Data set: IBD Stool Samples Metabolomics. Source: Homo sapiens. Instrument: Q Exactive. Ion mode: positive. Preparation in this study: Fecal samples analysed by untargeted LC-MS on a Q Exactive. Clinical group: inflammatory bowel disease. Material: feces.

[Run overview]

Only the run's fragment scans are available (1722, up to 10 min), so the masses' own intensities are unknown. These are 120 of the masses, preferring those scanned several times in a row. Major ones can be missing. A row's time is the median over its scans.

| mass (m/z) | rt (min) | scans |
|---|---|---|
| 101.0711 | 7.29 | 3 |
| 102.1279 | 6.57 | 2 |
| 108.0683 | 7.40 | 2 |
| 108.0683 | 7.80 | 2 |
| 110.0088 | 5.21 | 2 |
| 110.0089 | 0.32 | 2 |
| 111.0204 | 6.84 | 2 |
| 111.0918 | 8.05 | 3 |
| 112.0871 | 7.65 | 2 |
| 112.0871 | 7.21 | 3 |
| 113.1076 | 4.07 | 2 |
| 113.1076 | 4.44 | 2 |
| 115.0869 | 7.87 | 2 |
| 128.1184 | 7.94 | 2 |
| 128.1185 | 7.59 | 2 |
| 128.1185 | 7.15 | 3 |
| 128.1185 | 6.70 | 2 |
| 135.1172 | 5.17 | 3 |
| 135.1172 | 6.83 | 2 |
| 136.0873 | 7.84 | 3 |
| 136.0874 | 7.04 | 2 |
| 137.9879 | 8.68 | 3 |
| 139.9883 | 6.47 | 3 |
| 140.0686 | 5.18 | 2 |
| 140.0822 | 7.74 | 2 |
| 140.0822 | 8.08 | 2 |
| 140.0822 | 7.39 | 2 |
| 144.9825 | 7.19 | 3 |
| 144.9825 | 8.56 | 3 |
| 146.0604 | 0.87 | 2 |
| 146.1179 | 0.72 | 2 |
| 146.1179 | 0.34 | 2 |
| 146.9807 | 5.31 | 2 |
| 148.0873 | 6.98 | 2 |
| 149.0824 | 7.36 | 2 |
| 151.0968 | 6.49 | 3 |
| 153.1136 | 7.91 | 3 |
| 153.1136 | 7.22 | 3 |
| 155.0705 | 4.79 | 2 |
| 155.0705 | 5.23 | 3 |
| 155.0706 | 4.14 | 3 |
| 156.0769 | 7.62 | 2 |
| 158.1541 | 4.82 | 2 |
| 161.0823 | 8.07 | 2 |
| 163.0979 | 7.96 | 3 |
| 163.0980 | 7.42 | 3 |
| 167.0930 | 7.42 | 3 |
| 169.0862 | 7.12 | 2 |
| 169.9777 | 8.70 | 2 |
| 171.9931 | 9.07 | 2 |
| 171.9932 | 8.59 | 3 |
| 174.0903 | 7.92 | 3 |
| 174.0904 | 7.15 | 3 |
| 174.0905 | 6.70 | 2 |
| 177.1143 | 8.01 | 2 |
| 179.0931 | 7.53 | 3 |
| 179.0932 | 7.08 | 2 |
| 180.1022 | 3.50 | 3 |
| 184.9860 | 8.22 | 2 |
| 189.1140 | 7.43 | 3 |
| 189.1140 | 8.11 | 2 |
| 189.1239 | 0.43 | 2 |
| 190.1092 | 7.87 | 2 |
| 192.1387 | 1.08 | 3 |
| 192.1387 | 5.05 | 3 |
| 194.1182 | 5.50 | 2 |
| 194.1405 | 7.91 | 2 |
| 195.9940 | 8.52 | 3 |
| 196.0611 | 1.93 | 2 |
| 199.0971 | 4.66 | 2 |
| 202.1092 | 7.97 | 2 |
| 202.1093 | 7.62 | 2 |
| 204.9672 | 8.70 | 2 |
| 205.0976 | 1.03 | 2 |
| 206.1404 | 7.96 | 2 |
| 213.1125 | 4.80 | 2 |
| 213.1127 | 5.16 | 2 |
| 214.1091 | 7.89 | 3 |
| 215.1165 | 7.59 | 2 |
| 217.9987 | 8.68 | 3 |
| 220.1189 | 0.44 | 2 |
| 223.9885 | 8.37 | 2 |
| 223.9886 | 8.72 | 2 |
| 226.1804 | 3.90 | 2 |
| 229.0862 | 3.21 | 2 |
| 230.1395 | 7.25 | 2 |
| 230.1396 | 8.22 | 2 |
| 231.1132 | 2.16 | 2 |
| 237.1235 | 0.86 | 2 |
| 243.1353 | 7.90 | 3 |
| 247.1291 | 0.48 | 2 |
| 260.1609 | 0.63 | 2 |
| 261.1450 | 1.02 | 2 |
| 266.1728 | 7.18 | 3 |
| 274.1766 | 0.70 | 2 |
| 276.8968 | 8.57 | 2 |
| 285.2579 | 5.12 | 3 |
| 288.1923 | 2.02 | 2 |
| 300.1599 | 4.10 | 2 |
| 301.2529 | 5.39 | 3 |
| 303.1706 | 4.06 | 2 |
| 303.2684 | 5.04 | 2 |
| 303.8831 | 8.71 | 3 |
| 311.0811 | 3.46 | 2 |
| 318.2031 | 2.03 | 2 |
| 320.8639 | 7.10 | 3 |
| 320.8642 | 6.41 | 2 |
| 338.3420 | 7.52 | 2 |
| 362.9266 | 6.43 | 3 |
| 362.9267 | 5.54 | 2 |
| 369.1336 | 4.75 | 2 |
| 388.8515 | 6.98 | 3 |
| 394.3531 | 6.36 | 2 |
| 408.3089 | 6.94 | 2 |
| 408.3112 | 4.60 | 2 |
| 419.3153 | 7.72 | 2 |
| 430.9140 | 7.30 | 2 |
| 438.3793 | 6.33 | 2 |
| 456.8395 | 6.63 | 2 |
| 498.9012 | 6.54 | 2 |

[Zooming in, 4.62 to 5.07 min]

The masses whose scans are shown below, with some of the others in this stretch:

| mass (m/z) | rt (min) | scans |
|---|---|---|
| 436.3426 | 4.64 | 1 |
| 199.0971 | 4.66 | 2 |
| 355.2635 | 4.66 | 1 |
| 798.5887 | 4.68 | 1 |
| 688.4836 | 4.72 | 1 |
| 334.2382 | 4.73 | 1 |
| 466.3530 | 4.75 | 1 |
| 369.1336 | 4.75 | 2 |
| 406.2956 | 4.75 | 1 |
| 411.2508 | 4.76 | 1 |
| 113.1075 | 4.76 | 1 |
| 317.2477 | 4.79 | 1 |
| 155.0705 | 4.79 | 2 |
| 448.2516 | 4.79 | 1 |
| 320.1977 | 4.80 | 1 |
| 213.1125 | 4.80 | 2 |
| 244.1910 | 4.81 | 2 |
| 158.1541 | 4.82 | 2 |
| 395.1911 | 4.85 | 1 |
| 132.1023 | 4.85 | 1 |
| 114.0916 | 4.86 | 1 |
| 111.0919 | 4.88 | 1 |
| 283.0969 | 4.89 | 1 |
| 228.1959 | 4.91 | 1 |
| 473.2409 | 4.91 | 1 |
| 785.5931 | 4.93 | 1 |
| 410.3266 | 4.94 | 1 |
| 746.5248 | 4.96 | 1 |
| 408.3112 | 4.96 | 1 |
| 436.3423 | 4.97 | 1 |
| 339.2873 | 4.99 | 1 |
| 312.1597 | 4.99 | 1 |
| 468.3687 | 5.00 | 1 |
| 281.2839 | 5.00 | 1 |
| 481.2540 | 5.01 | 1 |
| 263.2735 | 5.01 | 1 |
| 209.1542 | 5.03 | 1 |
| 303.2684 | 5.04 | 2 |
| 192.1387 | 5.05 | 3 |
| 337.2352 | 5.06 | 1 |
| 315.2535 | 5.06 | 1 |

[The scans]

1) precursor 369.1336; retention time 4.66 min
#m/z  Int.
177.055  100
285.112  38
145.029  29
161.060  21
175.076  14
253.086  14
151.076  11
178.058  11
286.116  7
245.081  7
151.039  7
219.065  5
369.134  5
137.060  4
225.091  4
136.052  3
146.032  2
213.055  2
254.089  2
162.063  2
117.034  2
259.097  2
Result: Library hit: curcumin; C21H20O6; [M+H]+; C(=O)(C=Cc1ccc(O)c(OC)c1)CC(=O)C=Cc1ccc(O)c(OC)c1. The spectrum does not separate it from COc1cc(C=CC(=O)C=C(O)C=Cc2ccc(O)c(OC)c2)ccc1O. Compound class: Phenylpropanoids and polyketides > Diarylheptanoids.
Assigned peaks:
  137.060 = C8H9O2+
  145.029 = C9H5O2+
  151.039 = C8H7O3+
  151.076 = C9H11O2+
  161.060 = C10H9O2+
  175.076 = C11H11O2+
  177.055 = C10H9O3+
  213.055 = C13H9O3+
  219.065 = C12H11O4+
  245.081 = C14H13O4+
  253.086 = C16H13O3+
  259.097 = C15H15O4+
  285.112 = C17H17O4+
  369.134 = precursor

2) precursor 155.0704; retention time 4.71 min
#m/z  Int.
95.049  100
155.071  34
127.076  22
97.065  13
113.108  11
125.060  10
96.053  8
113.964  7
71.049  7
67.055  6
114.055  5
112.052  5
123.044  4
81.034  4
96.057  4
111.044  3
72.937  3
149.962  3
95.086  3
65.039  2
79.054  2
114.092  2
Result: Ion formula C8H11O3+; adduct and structure open.
Assigned peaks:
  67.055 = C5H7+
  71.049 = C4H7O+
  81.034 = C5H5O+
  95.049 = C6H7O+
  97.065 = C6H9O+
  123.044 = C7H7O2+
  125.060 = C7H9O2+
  127.076 = C7H11O2+
  155.071 = precursor

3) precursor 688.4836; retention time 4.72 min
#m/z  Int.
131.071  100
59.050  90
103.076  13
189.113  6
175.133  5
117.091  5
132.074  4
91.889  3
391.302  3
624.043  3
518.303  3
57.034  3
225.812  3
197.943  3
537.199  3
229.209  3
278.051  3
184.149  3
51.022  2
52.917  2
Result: Likely formula C33H66O13 ([M+NH4]+, ion C33H70NO13+). Class: Organooxygen compounds.
Structure candidates for C33H66O13 [M+NH4]+, most likely first:
  0.10 CC(O)COC(C)COC(C)COC(C)COC(C)COC(C)COC(C)COC(C)COC(C)COC(C)COC(C)C(=O)O (in silico)
  0.08 CC(O)COC(C)COC(C)COC(C)COC(C)COC(C)COC(C)COC(C)COC(C)COC(C)COCCC(=O)O
  0.82 something else
Assigned peaks:
  59.050 = C3H7O+
  103.076 = C5H11O2+
  117.091 = C6H13O2+
  131.071 = C6H11O3+
  175.133 = C9H19O3+
  189.113 = C9H17O4+

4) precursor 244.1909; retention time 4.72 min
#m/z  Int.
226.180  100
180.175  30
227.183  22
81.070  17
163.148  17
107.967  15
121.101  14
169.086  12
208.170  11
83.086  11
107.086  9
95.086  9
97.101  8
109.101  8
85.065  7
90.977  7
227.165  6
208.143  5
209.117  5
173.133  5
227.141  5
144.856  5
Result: Likely formula C13H25NO3 ([M+H]+, ion C13H26NO3+). Class: Fatty Acyls.
Structure candidates for C13H25NO3 [M+H]+, most likely first:
  0.21 13-amino-13-oxotridecanoic acid, NC(=O)CCCCCCCCCCCC(=O)O (in silico)
  0.79 something else
Assigned peaks:
  81.070 = C6H9+
  83.086 = C6H11+
  85.065 = C5H9O+
  95.086 = C7H11+
  97.101 = C7H13+
  107.086 = C8H11+
  109.101 = C8H13+
  121.101 = C9H13+
  163.148 = C12H19+
  173.133 = C13H17+
  180.175 = C12H22N+
  208.170 = C13H22NO+
  226.180 = C13H24NO2+
  227.165 = C13H23O3+

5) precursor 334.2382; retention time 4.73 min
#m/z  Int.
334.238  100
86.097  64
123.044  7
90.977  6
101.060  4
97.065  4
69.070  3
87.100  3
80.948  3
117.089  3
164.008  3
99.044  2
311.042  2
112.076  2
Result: Likely formula C20H31NO3 ([M+H]+, ion C20H32NO3+). Class: Piperidines.
Structure candidates for C20H31NO3 [M+H]+, most likely first:
  0.22 O=C(CCCCCCCCc1ccc(O)c(O)c1)N1CCCCC1 (in silico)
  0.78 something else
Assigned peaks:
  69.070 = C5H9+
  86.097 = C5H12N+
  97.065 = C6H9O+
  101.060 = C5H9O2+
  123.044 = C7H7O2+
  334.238 = precursor

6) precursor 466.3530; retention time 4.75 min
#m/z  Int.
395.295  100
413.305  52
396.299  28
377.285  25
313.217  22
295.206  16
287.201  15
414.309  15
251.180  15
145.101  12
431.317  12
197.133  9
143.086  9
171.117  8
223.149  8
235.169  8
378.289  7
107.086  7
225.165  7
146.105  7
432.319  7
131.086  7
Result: Likely formula C27H44O5 ([M+NH4]+, ion C27H48NO5+). Class: Steroids and steroid derivatives.
Structure candidates for C27H44O5 [M+NH4]+, most likely first:
  0.15 3alpha,12alpha-Dihydroxy-7-oxo-5beta-cholestan-26-oic acid, CC(CCCC(C)C1CCC2C3C(=O)CC4CC(O)CCC4(C)C3CC(O)C12C)C(=O)O
  0.04 CC1(C)CCC(C(C)(O)C2CCC3(O)C4=CCC5CC(O)C(O)CC5(C)C4CCC23C)O1
  0.81 something else
Assigned peaks:
  107.086 = C8H11+
  131.086 = C10H11+
  143.086 = C11H11+
  145.101 = C11H13+
  171.117 = C13H15+
  197.133 = C15H17+
  223.149 = C17H19+
  225.165 = C17H21+
  235.169 = C15H23O2+
  251.180 = C19H23+
  377.285 = C27H37O+
  395.295 = C27H39O2+
  413.305 = C27H41O3+
  431.317 = C27H43O4+

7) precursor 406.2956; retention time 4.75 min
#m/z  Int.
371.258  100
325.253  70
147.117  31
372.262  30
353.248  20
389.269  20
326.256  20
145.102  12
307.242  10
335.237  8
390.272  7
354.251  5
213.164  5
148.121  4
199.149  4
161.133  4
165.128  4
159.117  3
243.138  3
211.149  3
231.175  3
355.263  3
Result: Likely formula C24H36O4 ([M+NH4]+, ion C24H40NO4+). Class: Steroids and steroid derivatives.
Structure candidates for C24H36O4 [M+NH4]+, most likely first:
  0.45 3,12-Diketocholanic acid, CC(CCC(=O)O)C1CCC2C3CCC4CC(=O)CCC4(C)C3CC(=O)C12C
  0.07 3,7-Diketocholanic acid, CC(CCC(=O)O)C1CCC2C3C(=O)CC4CC(=O)CCC4(C)C3CCC12C
  0.48 something else
Assigned peaks:
  145.102 = C11H13+
  147.117 = C11H15+
  161.133 = C12H17+
  199.149 = C15H19+
  213.164 = C16H21+
  307.242 = C23H31+
  325.253 = C23H33O+
  335.237 = C24H31O+
  353.248 = C24H33O2+
  371.258 = C24H35O3+
  389.269 = C24H37O4+

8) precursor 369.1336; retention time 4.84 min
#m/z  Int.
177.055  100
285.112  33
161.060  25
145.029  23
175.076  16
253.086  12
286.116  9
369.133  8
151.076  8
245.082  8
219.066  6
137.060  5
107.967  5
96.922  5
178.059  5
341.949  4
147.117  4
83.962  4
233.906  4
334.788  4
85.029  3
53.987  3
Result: Level 2: curcumin | C21H20O6 | [M+H]+ | COc1cc(C=CC(=O)CC(=O)C=Cc2ccc(O)c(OC)c2)ccc1O Ambiguous: COc1cc(C=CC(=O)C=C(O)C=Cc2ccc(O)c(OC)c2)ccc1O fits too. Class: Phenylpropanoids and polyketides > Diarylheptanoids.
Assigned peaks:
  137.060 = C8H9O2+
  145.029 = C9H5O2+
  151.076 = C9H11O2+
  161.060 = C10H9O2+
  175.076 = C11H11O2+
  177.055 = C10H9O3+
  219.066 = C12H11O4+
  245.082 = C14H13O4+
  253.086 = C16H13O3+
  285.112 = C17H17O4+
  369.133 = precursor

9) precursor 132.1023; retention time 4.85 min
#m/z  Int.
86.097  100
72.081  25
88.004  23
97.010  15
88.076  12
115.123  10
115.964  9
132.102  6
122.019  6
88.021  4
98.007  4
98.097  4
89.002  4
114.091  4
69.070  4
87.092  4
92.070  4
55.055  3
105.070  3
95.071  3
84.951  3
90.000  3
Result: Likely formula C6H13NO2 ([M+H]+, ion C6H14NO2+). Class: Carboxylic acids and derivatives.
Structure candidates for C6H13NO2 [M+H]+, most likely first:
  0.13 Leucine, CC(C)CC(N)C(=O)O
  0.06 Isoleucine, CCC(C)C(N)C(=O)O
  0.04 Norleucine, CCCCC(N)C(=O)O
  0.77 something else
Assigned peaks:
  72.081 = C4H10N+
  86.097 = C5H12N+
  88.076 = C4H10NO+
  132.102 = precursor

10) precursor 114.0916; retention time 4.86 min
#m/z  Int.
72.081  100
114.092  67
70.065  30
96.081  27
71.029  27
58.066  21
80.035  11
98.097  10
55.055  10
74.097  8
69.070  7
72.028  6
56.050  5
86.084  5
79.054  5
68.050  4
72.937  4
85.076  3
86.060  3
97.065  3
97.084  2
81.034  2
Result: Ion formula C6H12NO+; adduct and structure open.
Assigned peaks:
  55.055 = C4H7+
  56.050 = C3H6N+
  58.066 = C3H8N+
  68.050 = C4H6N+
  69.070 = C5H9+
  70.065 = C4H8N+
  72.081 = C4H10N+
  79.054 = C6H7+
  96.081 = C6H10N+
  114.092 = precursor

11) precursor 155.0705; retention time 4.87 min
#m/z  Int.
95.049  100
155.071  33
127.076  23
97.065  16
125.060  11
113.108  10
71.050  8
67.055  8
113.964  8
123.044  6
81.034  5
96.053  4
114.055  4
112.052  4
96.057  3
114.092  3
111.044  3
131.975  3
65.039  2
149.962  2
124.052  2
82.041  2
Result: Ion formula C8H11O3+; adduct and structure open.
Assigned peaks:
  67.055 = C5H7+
  71.050 = C4H7O+
  81.034 = C5H5O+
  95.049 = C6H7O+
  97.065 = C6H9O+
  123.044 = C7H7O2+
  125.060 = C7H9O2+
  127.076 = C7H11O2+
  155.071 = precursor

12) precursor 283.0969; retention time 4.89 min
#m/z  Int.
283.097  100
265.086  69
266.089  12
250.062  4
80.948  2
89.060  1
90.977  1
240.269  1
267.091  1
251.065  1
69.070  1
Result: Likely formula C17H14O4 ([M+H]+, ion C17H15O4+).
Assigned peaks:
  265.086 = C17H13O3+
  283.097 = precursor

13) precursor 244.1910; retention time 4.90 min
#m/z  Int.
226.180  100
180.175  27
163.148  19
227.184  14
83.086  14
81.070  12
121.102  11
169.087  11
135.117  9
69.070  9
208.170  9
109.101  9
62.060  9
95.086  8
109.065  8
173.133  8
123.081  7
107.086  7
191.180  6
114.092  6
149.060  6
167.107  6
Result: Likely formula C13H25NO3 ([M+H]+, ion C13H26NO3+). Class: Fatty Acyls.
Structure candidates for C13H25NO3 [M+H]+, most likely first:
  0.21 13-amino-13-oxotridecanoic acid, NC(=O)CCCCCCCCCCCC(=O)O (in silico)
  0.79 something else
Assigned peaks:
  62.060 = C2H8NO+
  69.070 = C5H9+
  81.070 = C6H9+
  83.086 = C6H11+
  95.086 = C7H11+
  107.086 = C8H11+
  109.065 = C7H9O+
  109.101 = C8H13+
  114.092 = C6H12NO+
  121.102 = C9H13+
  123.081 = C8H11O+
  135.117 = C10H15+
  163.148 = C12H19+
  167.107 = C10H15O2+
  173.133 = C13H17+
  180.175 = C12H22N+
  208.170 = C13H22NO+
  226.180 = C13H24NO2+

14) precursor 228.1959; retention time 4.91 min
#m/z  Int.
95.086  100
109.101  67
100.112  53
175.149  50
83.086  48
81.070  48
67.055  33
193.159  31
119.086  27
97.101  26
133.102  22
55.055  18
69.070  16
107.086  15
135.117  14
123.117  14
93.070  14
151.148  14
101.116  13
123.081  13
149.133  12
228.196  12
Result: Ion formula C13H26NO2+; adduct and structure open.
Assigned peaks:
  55.055 = C4H7+
  67.055 = C5H7+
  69.070 = C5H9+
  81.070 = C6H9+
  83.086 = C6H11+
  93.070 = C7H9+
  95.086 = C7H11+
  97.101 = C7H13+
  100.112 = C6H14N+
  107.086 = C8H11+
  109.101 = C8H13+
  119.086 = C9H11+
  123.081 = C8H11O+
  123.117 = C9H15+
  133.102 = C10H13+
  135.117 = C10H15+
  149.133 = C11H17+
  151.148 = C11H19+
  175.149 = C13H19+
  193.159 = C13H21O+
  228.196 = precursor

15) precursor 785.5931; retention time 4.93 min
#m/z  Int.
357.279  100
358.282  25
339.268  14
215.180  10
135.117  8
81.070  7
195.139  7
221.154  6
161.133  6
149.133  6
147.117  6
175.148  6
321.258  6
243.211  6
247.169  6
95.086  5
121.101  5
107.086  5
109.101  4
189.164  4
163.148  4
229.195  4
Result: Ion formula C48H81O8+; adduct and structure open. Class: Steroids and steroid derivatives.
Assigned peaks:
  81.070 = C6H9+
  95.086 = C7H11+
  107.086 = C8H11+
  109.101 = C8H13+
  121.101 = C9H13+
  135.117 = C10H15+
  147.117 = C11H15+
  149.133 = C11H17+
  161.133 = C12H17+
  163.148 = C12H19+
  175.148 = C13H19+
  189.164 = C14H21+
  195.139 = C12H19O2+
  215.180 = C16H23+
  221.154 = C14H21O2+
  229.195 = C17H25+
  243.211 = C18H27+
  247.169 = C16H23O2+
  321.258 = C24H33+
  339.268 = C24H35O+
  357.279 = C24H37O2+

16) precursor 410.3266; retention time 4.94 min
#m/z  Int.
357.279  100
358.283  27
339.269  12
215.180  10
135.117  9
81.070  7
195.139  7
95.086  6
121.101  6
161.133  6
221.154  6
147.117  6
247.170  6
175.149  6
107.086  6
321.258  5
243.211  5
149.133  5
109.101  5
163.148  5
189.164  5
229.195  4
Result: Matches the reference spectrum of Deoxycholic acid. Formula C24H40O4, ion [M+NH4]+, structure CC(CCC(=O)O)C1CCC2C3CCC4CC(O)CCC4(C)C3CC(O)C12C. Ambiguous: ChenoDeoxyCholic acid (CC(CCC(=O)O)C1CCC2C3C(O)CC4CC(O)CCC4(C)C3CCC12C) fits too. Class: Lipids and lipid-like molecules / Steroids and steroid derivatives.
Assigned peaks:
  81.070 = C6H9+
  95.086 = C7H11+
  107.086 = C8H11+
  109.101 = C8H13+
  121.101 = C9H13+
  135.117 = C10H15+
  147.117 = C11H15+
  149.133 = C11H17+
  161.133 = C12H17+
  163.148 = C12H19+
  175.149 = C13H19+
  189.164 = C14H21+
  195.139 = C12H19O2+
  215.180 = C16H23+
  221.154 = C14H21O2+
  321.258 = C24H33+
  339.269 = C24H35O+
  357.279 = C24H37O2+

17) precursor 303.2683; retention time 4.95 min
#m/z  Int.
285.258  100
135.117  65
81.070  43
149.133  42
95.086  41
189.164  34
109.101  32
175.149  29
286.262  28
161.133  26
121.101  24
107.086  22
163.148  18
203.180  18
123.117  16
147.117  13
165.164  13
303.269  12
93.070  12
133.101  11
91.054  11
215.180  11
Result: Ion formula C21H35O+; adduct and structure open.
Structure candidates, most likely first:
  0.11 pregnanediol, CC(O)C1CCC2C3CCC4CC(O)CCC4(C)C3CCC12C as [M+H-H2O]+
  0.08 5alpha-Pregnan-20-one, CC(=O)C1CCC2C3CCC4CCCCC4(C)C3CCC12C as [M+H]+
  0.06 CC12CCCCC1=CCC1C2CCC2(C)C(CCO)CCC12 as [M+H]+
  0.04 3beta-Hydroxypregn-5-ene, CCC1CCC2C3CC=C4CC(O)CCC4(C)C3CCC12C as [M+H]+
  0.71 something else
Assigned peaks:
  81.070 = C6H9+
  91.054 = C7H7+
  93.070 = C7H9+
  95.086 = C7H11+
  107.086 = C8H11+
  109.101 = C8H13+
  121.101 = C9H13+
  123.117 = C9H15+
  133.101 = C10H13+
  135.117 = C10H15+
  147.117 = C11H15+
  149.133 = C11H17+
  161.133 = C12H17+
  163.148 = C12H19+
  165.164 = C12H21+
  175.149 = C13H19+
  189.164 = C14H21+
  203.180 = C15H23+
  215.180 = C16H23+
  285.258 = C21H33+
  303.269 = precursor

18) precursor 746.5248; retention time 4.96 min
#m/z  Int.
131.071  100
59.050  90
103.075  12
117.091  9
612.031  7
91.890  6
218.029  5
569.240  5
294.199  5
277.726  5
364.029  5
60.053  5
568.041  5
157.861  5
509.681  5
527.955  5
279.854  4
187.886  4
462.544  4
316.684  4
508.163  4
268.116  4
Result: Likely formula C36H72O14 ([M+NH4]+, ion C36H76NO14+). Class: Organooxygen compounds.
Structure candidates for C36H72O14 [M+NH4]+, most likely first:
  0.15 CC(O)COC(C)COC(C)COC(C)COC(C)COC(C)COC(C)COC(C)COC(C)COC(C)COC(C)COCCC(=O)O
  0.85 something else
Assigned peaks:
  59.050 = C3H7O+
  103.075 = C5H11O2+
  117.091 = C6H13O2+
  131.071 = C6H11O3+
  218.029 = C7H8NO7+

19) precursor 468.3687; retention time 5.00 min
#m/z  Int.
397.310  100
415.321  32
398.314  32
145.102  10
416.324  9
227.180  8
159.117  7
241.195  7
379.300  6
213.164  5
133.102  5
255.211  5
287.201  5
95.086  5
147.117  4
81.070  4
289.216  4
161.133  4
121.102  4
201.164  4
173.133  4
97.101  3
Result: trihydroxycholestanoic acid, C27H46O5, [M+NH4]+, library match (level 2). SMILES C1(C(C)CCCC(C)C(=O)O)CCC2C3C(O)CC4CC(O)CCC4(C)C3CC(O)C12C. Compound class: Steroids and steroid derivatives.
Assigned peaks:
  81.070 = C6H9+
  95.086 = C7H11+
  97.101 = C7H13+
  121.102 = C9H13+
  133.102 = C10H13+
  145.102 = C11H13+
  147.117 = C11H15+
  159.117 = C12H15+
  161.133 = C12H17+
  173.133 = C13H17+
  201.164 = C15H21+
  213.164 = C16H21+
  227.180 = C17H23+
  241.195 = C18H25+
  255.211 = C19H27+
  379.300 = C27H39O+
  397.310 = C27H41O2+
  415.321 = C27H43O3+

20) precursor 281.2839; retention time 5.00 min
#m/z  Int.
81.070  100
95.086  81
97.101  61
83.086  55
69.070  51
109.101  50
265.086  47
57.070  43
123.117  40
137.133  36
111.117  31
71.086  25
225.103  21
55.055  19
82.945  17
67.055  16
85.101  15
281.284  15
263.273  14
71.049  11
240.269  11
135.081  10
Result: Ion formula C19H37O+; adduct and structure open.
Assigned peaks:
  55.055 = C4H7+
  57.070 = C4H9+
  67.055 = C5H7+
  69.070 = C5H9+
  71.049 = C4H7O+
  71.086 = C5H11+
  81.070 = C6H9+
  83.086 = C6H11+
  85.101 = C6H13+
  95.086 = C7H11+
  97.101 = C7H13+
  109.101 = C8H13+
  111.117 = C8H15+
  123.117 = C9H15+
  137.133 = C10H17+
  263.273 = C19H35+
  281.284 = precursor

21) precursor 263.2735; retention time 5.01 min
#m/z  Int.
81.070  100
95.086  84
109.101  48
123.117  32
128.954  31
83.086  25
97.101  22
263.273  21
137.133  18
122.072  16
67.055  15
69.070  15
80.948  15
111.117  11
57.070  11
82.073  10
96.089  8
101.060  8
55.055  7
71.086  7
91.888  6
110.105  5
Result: Ion formula C19H35+; adduct and structure open.
Assigned peaks:
  55.055 = C4H7+
  57.070 = C4H9+
  67.055 = C5H7+
  69.070 = C5H9+
  71.086 = C5H11+
  81.070 = C6H9+
  83.086 = C6H11+
  95.086 = C7H11+
  97.101 = C7H13+
  109.101 = C8H13+
  111.117 = C8H15+
  123.117 = C9H15+
  137.133 = C10H17+
  263.273 = precursor

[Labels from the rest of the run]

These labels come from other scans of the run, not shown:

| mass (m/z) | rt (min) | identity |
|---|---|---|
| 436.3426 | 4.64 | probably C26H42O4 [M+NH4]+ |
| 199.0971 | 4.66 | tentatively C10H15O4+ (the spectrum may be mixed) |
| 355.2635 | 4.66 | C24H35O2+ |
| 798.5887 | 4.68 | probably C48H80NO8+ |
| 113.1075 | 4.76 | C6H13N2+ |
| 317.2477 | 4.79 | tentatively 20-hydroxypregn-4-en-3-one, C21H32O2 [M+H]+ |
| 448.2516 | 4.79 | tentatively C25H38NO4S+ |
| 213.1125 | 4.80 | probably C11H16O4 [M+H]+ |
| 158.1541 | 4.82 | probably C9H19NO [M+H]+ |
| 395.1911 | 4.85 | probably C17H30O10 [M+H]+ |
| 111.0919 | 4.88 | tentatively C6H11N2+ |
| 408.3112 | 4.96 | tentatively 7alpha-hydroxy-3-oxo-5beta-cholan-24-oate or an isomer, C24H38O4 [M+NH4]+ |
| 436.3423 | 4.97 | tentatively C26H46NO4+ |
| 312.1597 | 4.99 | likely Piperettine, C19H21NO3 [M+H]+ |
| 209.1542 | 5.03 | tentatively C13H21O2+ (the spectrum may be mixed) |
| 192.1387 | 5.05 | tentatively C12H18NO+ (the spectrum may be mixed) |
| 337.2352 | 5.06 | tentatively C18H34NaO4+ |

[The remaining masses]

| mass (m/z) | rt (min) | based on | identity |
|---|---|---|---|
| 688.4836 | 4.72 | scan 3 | probably C33H66O13 [M+NH4]+ |
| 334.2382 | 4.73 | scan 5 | probably C20H31NO3 [M+H]+ |
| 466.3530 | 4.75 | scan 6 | probably C27H44O5 [M+NH4]+ |
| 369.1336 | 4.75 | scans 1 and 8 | putatively curcumin or an isomer, C21H20O6 [M+H]+ |
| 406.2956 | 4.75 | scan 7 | probably C24H36O4 [M+NH4]+ |
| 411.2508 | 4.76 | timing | probably [M+Na]+ of the molecule that gives 406.2956 (C24H36O4) |
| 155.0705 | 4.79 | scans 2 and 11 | C8H11O3+ |
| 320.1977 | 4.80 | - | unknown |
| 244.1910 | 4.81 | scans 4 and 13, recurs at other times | probably C13H25NO3 [M+H]+ (perhaps background, or a peak's tail) |
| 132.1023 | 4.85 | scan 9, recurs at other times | probably C6H13NO2 [M+H]+ (perhaps background, or a peak's tail) |
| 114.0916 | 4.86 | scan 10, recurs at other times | C6H12NO+ (perhaps background, or a peak's tail) |
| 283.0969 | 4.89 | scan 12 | probably C17H14O4 [M+H]+ |
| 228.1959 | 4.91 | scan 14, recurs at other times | C13H26NO2+ (perhaps background, or a peak's tail) |
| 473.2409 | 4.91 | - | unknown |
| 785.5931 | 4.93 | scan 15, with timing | probably [2M+H]+ of the molecule that gives 410.3266 (putatively Deoxycholic acid or an isomer) |
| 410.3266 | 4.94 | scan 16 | putatively Deoxycholic acid or an isomer, C24H40O4 [M+NH4]+ |
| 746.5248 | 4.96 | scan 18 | probably C36H72O14 [M+NH4]+ |
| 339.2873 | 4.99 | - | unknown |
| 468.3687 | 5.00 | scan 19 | putatively trihydroxycholestanoic acid, C27H46O5 [M+NH4]+ |
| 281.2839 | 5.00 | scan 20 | C19H37O+ |
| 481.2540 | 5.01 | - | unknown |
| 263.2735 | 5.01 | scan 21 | C19H35+ |
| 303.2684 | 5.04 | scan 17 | C21H35O+ |
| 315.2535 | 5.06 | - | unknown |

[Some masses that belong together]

- At 4.75 min, 2 masses probably come from one molecule, C24H36O4: 406.2956 [M+NH4]+ and 411.2508 [M+Na]+.
- At 4.94 min, 2 masses probably come from one molecule, putatively Deoxycholic acid or an isomer (C24H40O4): 410.3266 [M+NH4]+ and 785.5931 [2M+H]+.